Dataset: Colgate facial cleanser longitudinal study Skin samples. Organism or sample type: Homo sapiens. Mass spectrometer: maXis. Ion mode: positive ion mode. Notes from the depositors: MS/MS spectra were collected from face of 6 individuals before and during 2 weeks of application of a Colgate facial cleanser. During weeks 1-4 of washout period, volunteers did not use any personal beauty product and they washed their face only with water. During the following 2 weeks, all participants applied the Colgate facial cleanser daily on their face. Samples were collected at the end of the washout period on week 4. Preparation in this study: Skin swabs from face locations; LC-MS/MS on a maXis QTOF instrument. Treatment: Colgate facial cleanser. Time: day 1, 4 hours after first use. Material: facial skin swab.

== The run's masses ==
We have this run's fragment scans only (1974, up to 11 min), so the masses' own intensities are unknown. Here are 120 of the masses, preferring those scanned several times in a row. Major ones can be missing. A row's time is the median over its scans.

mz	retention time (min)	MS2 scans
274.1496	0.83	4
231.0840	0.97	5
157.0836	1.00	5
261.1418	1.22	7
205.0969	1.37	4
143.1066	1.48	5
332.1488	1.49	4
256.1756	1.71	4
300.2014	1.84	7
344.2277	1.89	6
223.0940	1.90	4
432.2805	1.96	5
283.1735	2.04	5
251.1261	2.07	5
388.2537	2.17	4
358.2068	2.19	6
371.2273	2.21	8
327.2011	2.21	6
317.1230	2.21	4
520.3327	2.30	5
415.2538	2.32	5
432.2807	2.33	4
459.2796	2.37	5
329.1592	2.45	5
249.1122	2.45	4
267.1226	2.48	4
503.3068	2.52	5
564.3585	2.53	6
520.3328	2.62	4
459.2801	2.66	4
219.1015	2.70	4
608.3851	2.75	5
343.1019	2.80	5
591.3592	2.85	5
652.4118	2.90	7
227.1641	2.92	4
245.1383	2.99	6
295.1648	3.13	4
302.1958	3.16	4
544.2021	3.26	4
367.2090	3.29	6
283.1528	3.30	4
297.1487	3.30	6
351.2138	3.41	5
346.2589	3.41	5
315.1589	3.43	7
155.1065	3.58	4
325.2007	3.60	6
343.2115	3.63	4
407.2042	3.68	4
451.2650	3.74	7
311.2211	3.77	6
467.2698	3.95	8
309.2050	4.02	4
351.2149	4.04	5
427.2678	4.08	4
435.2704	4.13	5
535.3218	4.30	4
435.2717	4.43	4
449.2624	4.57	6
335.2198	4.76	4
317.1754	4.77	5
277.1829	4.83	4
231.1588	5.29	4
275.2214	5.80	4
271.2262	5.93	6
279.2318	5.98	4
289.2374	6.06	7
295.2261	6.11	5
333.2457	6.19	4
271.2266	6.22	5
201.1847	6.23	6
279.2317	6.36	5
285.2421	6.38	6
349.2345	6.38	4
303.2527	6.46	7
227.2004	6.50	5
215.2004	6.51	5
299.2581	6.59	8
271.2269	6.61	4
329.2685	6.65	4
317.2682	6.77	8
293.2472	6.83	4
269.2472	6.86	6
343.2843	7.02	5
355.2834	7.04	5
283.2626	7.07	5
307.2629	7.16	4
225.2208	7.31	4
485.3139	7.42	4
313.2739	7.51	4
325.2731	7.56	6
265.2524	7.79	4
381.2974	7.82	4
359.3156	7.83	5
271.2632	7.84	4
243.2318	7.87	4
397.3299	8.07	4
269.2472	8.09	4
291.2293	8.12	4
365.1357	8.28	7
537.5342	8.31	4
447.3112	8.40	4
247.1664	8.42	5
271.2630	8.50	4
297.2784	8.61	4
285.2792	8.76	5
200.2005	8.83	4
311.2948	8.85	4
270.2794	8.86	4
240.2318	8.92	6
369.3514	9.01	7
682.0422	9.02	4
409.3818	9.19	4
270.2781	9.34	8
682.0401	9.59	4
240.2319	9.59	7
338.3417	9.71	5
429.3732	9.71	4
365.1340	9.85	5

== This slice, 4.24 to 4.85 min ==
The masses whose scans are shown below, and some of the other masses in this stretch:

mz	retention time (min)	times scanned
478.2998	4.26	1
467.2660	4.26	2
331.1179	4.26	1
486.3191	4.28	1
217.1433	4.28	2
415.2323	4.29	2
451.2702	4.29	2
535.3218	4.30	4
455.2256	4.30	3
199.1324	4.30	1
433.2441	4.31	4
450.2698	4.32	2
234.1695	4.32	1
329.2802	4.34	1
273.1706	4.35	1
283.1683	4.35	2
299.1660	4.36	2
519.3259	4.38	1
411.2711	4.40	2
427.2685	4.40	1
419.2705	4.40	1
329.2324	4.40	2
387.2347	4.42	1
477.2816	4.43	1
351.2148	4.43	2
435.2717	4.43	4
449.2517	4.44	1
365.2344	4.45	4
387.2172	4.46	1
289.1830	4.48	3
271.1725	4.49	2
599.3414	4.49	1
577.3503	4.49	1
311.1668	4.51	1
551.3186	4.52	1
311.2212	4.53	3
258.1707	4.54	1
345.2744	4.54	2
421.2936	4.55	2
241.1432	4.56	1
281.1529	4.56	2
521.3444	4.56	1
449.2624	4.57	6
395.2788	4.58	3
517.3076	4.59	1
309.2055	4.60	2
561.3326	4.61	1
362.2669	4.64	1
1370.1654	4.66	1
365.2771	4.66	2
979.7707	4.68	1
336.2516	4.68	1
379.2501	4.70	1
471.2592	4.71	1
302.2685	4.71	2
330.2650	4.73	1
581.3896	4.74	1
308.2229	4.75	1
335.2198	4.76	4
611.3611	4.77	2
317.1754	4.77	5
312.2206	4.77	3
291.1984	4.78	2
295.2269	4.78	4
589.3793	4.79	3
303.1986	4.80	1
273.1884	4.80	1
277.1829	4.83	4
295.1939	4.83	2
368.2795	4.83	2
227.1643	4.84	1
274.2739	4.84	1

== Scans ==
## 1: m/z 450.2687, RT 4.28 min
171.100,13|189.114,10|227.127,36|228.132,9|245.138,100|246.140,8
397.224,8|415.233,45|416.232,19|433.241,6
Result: Tentative composition C21H40NO9+.
Fragment ions: 227.127 = C12H19O4+; 245.138 = C12H21O5+; 397.224 = C21H33O7+ (loss of 2 H2O + NH3); 415.233 = C21H35O8+ (loss of H2O + NH3); 433.241 = C21H37O9+ (loss of NH3)

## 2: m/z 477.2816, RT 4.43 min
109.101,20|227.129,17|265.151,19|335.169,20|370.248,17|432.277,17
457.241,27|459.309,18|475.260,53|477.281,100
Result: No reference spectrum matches. No formula scored well. Low-mass fragments fit 109.101 C8H13+.

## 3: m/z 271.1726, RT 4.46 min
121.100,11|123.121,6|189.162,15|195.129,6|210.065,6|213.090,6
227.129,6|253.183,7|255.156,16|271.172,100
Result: Tentative composition C15H27O2S+. Another ion of the same compound would help confirm this.

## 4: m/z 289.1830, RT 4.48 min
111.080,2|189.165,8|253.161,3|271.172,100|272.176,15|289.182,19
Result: C15H29O3S+; most likely C15H28O3S as [M+H]+. No structure assigned. A better scan would help confirm this.
Fragment ions: 189.165 = C14H21+; 271.172 = C15H27O2S+ (loss of H2O); 289.182 = C15H29O3S+ (precursor)

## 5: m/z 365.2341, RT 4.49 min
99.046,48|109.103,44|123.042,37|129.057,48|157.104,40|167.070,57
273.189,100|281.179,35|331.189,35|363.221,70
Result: Tentative composition C21H33O5+. A better scan would help confirm this. Some main peaks are unassigned, so the spectrum may be mixed.

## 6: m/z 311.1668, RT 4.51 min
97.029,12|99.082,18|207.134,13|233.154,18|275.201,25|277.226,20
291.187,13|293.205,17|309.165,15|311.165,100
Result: Elutes with scan 4, and together they fit one molecule, C15H28O3S, as [M+H]+ there and [M+Na]+ here. The ion is then C15H28NaO3S+.

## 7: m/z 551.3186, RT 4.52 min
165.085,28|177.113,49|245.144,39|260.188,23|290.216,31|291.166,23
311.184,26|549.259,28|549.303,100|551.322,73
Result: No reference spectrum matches. No formula scored well.

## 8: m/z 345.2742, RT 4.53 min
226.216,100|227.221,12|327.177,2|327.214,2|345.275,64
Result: Tentatively CCCCCCCCCCCC(=O)NCCN(CCO)CC(=O)O or a related isomer (C18H36N2O4, [M+H]+). A better scan would help confirm this.
Fragment ions: 226.216 = C14H28NO+; 345.275 = C18H37N2O4+ (precursor)

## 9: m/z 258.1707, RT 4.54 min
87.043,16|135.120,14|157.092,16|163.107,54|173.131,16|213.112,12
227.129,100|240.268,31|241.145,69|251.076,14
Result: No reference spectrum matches. No formula scored well. Losses from the precursor: NH3 to 241.145, CH5N to 227.129, C2H7N to 213.112. Low-mass fragments fit 87.043 C4H7O2+.

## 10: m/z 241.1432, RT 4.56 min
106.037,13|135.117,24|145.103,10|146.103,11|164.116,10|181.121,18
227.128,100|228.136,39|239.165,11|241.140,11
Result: Tentative composition C13H21O4+.
Possible structures for C13H20O4 [M+H]+ (probability): COC(=O)CCC12CCC(C(=O)O)(CC1)CC2 5%; COC(=O)C1C(C(=O)O)C2CCC1(C)C2(C)C 5%; something else 90%
Fragment ions: 135.117 = C10H15+; 181.121 = C11H17O2+ (loss of C2H4O2); 227.128 = C12H19O4+ (loss of CH2)

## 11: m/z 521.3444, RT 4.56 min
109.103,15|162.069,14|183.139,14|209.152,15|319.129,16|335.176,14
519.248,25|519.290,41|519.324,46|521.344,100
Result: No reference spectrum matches. No formula scored well.

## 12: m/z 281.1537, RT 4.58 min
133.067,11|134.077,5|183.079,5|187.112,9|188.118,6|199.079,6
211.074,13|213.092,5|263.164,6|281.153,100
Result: Ion formula C19H21O2+; adduct and structure open.

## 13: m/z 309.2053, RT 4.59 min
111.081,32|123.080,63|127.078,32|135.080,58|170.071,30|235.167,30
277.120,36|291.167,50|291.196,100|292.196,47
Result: Ion formula C18H29O4+; adduct and structure open.

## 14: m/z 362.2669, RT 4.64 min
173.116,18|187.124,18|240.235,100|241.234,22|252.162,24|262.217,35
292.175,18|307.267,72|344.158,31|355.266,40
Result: Tentative composition C22H36NO3+. Some main peaks are unassigned, so the spectrum may be mixed.

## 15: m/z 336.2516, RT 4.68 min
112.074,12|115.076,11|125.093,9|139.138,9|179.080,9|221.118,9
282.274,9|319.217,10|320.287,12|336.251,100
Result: Tentative composition C20H34NO3+. A better scan would help confirm this.

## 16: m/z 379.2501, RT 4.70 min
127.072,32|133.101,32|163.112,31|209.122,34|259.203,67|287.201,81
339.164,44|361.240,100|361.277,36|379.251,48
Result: Tentative composition C22H35O5+. A better scan would help confirm this. Some main peaks are unassigned, so the spectrum may be mixed.

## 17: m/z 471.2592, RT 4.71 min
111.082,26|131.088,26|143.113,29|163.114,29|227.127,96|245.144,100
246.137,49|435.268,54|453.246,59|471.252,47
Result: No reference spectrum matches. No formula scored well. Losses from the precursor: H2O to 453.246.

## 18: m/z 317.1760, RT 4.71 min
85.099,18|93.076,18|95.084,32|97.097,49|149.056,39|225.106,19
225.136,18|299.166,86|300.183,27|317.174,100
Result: Tentative composition C19H25O4+. A better scan would help confirm this. Some main peaks are unassigned, so the spectrum may be mixed.

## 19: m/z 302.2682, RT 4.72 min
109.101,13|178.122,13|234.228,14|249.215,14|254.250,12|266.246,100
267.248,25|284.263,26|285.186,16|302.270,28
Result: C17H36NO3+; most likely C17H35NO3 as [M+H]+. No structure assigned.

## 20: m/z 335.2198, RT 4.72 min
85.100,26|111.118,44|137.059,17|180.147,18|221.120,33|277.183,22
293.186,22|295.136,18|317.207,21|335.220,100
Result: Ion formula C20H31O4+; adduct and structure open. A better scan would help confirm this.

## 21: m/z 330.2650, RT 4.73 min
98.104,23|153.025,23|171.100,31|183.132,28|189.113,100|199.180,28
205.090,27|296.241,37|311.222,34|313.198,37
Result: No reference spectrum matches. No formula scored well.

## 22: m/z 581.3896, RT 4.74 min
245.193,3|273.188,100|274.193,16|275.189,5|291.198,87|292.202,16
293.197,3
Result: Tentative composition C30H61O6S2+.
Fragment ions: 273.188 = C15H29O2S+; 291.198 = C15H31O3S+

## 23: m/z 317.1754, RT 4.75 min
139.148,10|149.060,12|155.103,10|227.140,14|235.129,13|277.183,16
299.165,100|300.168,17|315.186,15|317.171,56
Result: Ion formula C19H25O4+; adduct and structure open. A better scan would help confirm this.
Possible structures for C19H24O4 [M+H]+ (probability): C=C(C)C1CC(C)=CC1c1c(O)cc(CCC)c(C(=O)O)c1O 21%; something else 79%
Fragment ions: 139.148 = C10H19+; 149.060 = C9H9O2+; 299.165 = C19H23O3+ (loss of H2O); 317.171 = C19H25O4+ (precursor)

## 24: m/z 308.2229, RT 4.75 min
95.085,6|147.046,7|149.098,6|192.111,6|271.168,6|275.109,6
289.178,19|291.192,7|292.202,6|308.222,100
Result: Ion formula C18H30NO3+; adduct and structure open. A better scan would help confirm this.

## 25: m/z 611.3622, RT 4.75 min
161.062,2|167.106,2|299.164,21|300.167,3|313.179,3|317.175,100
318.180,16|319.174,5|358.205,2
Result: Tentative composition C28H60NaO8S2+.

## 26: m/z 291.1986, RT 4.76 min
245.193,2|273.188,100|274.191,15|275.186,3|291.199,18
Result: C15H31O3S+; most likely C15H30O3S as [M+H]+. No structure assigned.
Fragment ions: 273.188 = C15H29O2S+ (loss of H2O); 291.199 = C15H31O3S+ (precursor)

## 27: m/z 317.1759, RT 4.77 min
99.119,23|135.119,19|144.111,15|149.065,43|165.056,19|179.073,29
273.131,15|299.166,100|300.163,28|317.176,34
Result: Tentative composition C19H25O4+. A better scan would help confirm this. Some main peaks are unassigned, so the spectrum may be mixed.

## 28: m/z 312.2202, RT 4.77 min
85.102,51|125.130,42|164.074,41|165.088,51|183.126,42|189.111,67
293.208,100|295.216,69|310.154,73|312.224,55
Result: Tentative composition C14H34NO4S+. Another ion of the same compound would help confirm this. Some main peaks are unassigned, so the spectrum may be mixed.

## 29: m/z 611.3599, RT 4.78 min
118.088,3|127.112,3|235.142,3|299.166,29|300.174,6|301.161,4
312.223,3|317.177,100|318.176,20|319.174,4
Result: Tentative composition C28H60NaO8S2+.

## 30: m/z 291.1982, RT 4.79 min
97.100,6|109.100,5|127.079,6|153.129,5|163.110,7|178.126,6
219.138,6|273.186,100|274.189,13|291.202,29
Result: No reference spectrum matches. Candidate ion formulas, none certain: C15H31O3S+ 0.55. The first would be C15H30O3S as [M+H]+. Under C15H31O3S+: assigned ions: 273.186 C15H29O2S+, 109.100 C8H13+, 97.100 C7H13+. Losses from the precursor: H2O to 273.186.

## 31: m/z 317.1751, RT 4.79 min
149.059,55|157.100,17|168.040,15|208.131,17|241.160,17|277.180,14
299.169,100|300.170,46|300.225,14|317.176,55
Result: Tentative composition C19H25O4+.
Fragment ions: 149.059 = C9H9O2+; 157.100 = C12H13+; 241.160 = C17H21O+ (loss of C2H4O3); 317.176 = C19H25O4+ (precursor)

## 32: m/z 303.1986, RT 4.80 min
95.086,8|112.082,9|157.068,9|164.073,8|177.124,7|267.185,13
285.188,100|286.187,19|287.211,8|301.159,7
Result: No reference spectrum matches. No formula scored well. Losses from the precursor: H2O to 285.188. Low-mass fragments fit 95.086 C7H11+.

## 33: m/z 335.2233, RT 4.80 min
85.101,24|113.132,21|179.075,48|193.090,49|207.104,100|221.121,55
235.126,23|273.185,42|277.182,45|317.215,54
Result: Tentative composition C20H31O4+. A better scan would help confirm this.

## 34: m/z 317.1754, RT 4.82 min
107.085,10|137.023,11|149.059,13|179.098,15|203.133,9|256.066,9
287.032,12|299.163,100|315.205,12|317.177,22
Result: C19H25O4+; most likely C19H24O4 as [M+H]+. No structure assigned.
Fragment ions: 107.085 = C8H11+; 137.023 = C7H5O3+; 149.059 = C9H9O2+; 299.163 = C19H23O3+ (loss of H2O); 317.177 = C19H25O4+ (precursor)

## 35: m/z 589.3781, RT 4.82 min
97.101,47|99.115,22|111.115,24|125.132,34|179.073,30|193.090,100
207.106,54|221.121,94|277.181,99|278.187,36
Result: Tentative composition C28H61O8S2+. Another ion of the same compound would help confirm this.
Fragment ions: 97.101 = C7H13+; 125.132 = C9H17+; 179.073 = C7H15O3S+; 193.090 = C8H17O3S+; 207.106 = C9H19O3S+; 221.121 = C10H21O3S+

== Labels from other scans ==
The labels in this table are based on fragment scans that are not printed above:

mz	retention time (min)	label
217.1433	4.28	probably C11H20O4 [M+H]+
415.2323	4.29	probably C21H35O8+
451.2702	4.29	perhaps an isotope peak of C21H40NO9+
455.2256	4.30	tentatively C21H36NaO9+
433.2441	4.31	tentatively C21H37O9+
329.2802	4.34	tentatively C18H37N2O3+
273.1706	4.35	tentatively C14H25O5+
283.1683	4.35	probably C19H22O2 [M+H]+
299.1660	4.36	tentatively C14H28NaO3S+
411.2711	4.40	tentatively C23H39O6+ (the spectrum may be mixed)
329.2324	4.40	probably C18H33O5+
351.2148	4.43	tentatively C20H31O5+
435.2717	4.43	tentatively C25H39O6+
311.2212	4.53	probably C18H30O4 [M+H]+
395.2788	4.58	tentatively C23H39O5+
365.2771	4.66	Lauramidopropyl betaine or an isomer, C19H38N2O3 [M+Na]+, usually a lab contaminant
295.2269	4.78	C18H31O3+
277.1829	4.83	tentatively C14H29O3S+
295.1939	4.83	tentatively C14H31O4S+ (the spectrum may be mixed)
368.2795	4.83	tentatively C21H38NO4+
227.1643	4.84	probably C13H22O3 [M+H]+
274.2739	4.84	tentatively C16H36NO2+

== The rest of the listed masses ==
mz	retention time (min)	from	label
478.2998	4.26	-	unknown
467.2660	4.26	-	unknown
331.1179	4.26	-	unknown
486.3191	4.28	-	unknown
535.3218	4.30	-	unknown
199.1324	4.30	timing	probably [M+H-H2O]+ of the molecule that gives 217.1433 (C11H20O4)
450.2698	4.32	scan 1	tentatively C21H40NO9+
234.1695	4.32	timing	probably [M+NH4]+ of the molecule that gives 217.1433 (C11H20O4)
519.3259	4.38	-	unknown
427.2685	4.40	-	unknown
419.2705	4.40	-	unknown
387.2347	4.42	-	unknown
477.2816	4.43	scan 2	unknown
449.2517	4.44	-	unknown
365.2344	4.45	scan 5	tentatively C21H33O5+ (the spectrum may be mixed)
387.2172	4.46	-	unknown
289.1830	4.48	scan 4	probably C15H28O3S [M+H]+
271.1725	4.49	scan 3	tentatively C15H27O2S+
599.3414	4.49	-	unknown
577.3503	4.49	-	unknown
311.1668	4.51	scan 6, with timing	probably [M+Na]+ of the molecule that gives 289.1830 (C15H28O3S)
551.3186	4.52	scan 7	unknown
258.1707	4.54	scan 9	unknown
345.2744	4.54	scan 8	tentatively CCCCCCCCCCCC(=O)NCCN(CCO)CC(=O)O or an isomer, C18H36N2O4 [M+H]+, usually a lab contaminant
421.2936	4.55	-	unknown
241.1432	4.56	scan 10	tentatively C13H21O4+
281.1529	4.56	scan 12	probably C19H21O2+
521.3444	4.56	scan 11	unknown
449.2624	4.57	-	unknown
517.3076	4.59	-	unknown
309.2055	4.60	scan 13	probably C18H29O4+
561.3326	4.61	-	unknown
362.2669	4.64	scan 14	tentatively C22H36NO3+ (the spectrum may be mixed)
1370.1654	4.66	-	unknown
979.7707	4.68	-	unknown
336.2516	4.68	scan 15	tentatively C20H34NO3+
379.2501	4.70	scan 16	tentatively C22H35O5+ (the spectrum may be mixed)
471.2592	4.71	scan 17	unknown
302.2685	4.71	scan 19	probably C17H35NO3 [M+H]+
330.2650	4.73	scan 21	unknown
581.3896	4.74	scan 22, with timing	probably [2M+H]+ of the molecule that gives 291.1984 (C15H30O3S)
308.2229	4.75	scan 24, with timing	probably C18H30NO3+, though it may just be [M+NH4]+ of the molecule that gives 291.1984 (C15H30O3S)
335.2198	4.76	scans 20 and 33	probably C20H31O4+
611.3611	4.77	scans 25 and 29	tentatively C28H60NaO8S2+
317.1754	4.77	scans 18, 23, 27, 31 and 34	probably C19H24O4 [M+H]+
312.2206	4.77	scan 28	tentatively C14H34NO4S+ (the spectrum may be mixed)
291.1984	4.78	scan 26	probably C15H30O3S [M+H]+
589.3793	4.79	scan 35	tentatively C28H61O8S2+
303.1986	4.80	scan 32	unknown
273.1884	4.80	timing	probably [M+H-H2O]+ of the molecule that gives 291.1984 (C15H30O3S)

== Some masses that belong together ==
- At 4.28 min, 3 masses probably come from one molecule, C11H20O4: 217.1433 [M+H]+, 234.1695 [M+NH4]+ and 199.1324 [M+H-H2O]+.
- At 4.48 min, 2 masses probably come from one molecule, C15H28O3S: 289.1830 [M+H]+ and 311.1668 [M+Na]+.
- At 4.78 min, 3 masses probably come from one molecule, C15H30O3S: 291.1984 [M+H]+, 273.1884 [M+H-H2O]+ and 581.3896 [2M+H]+.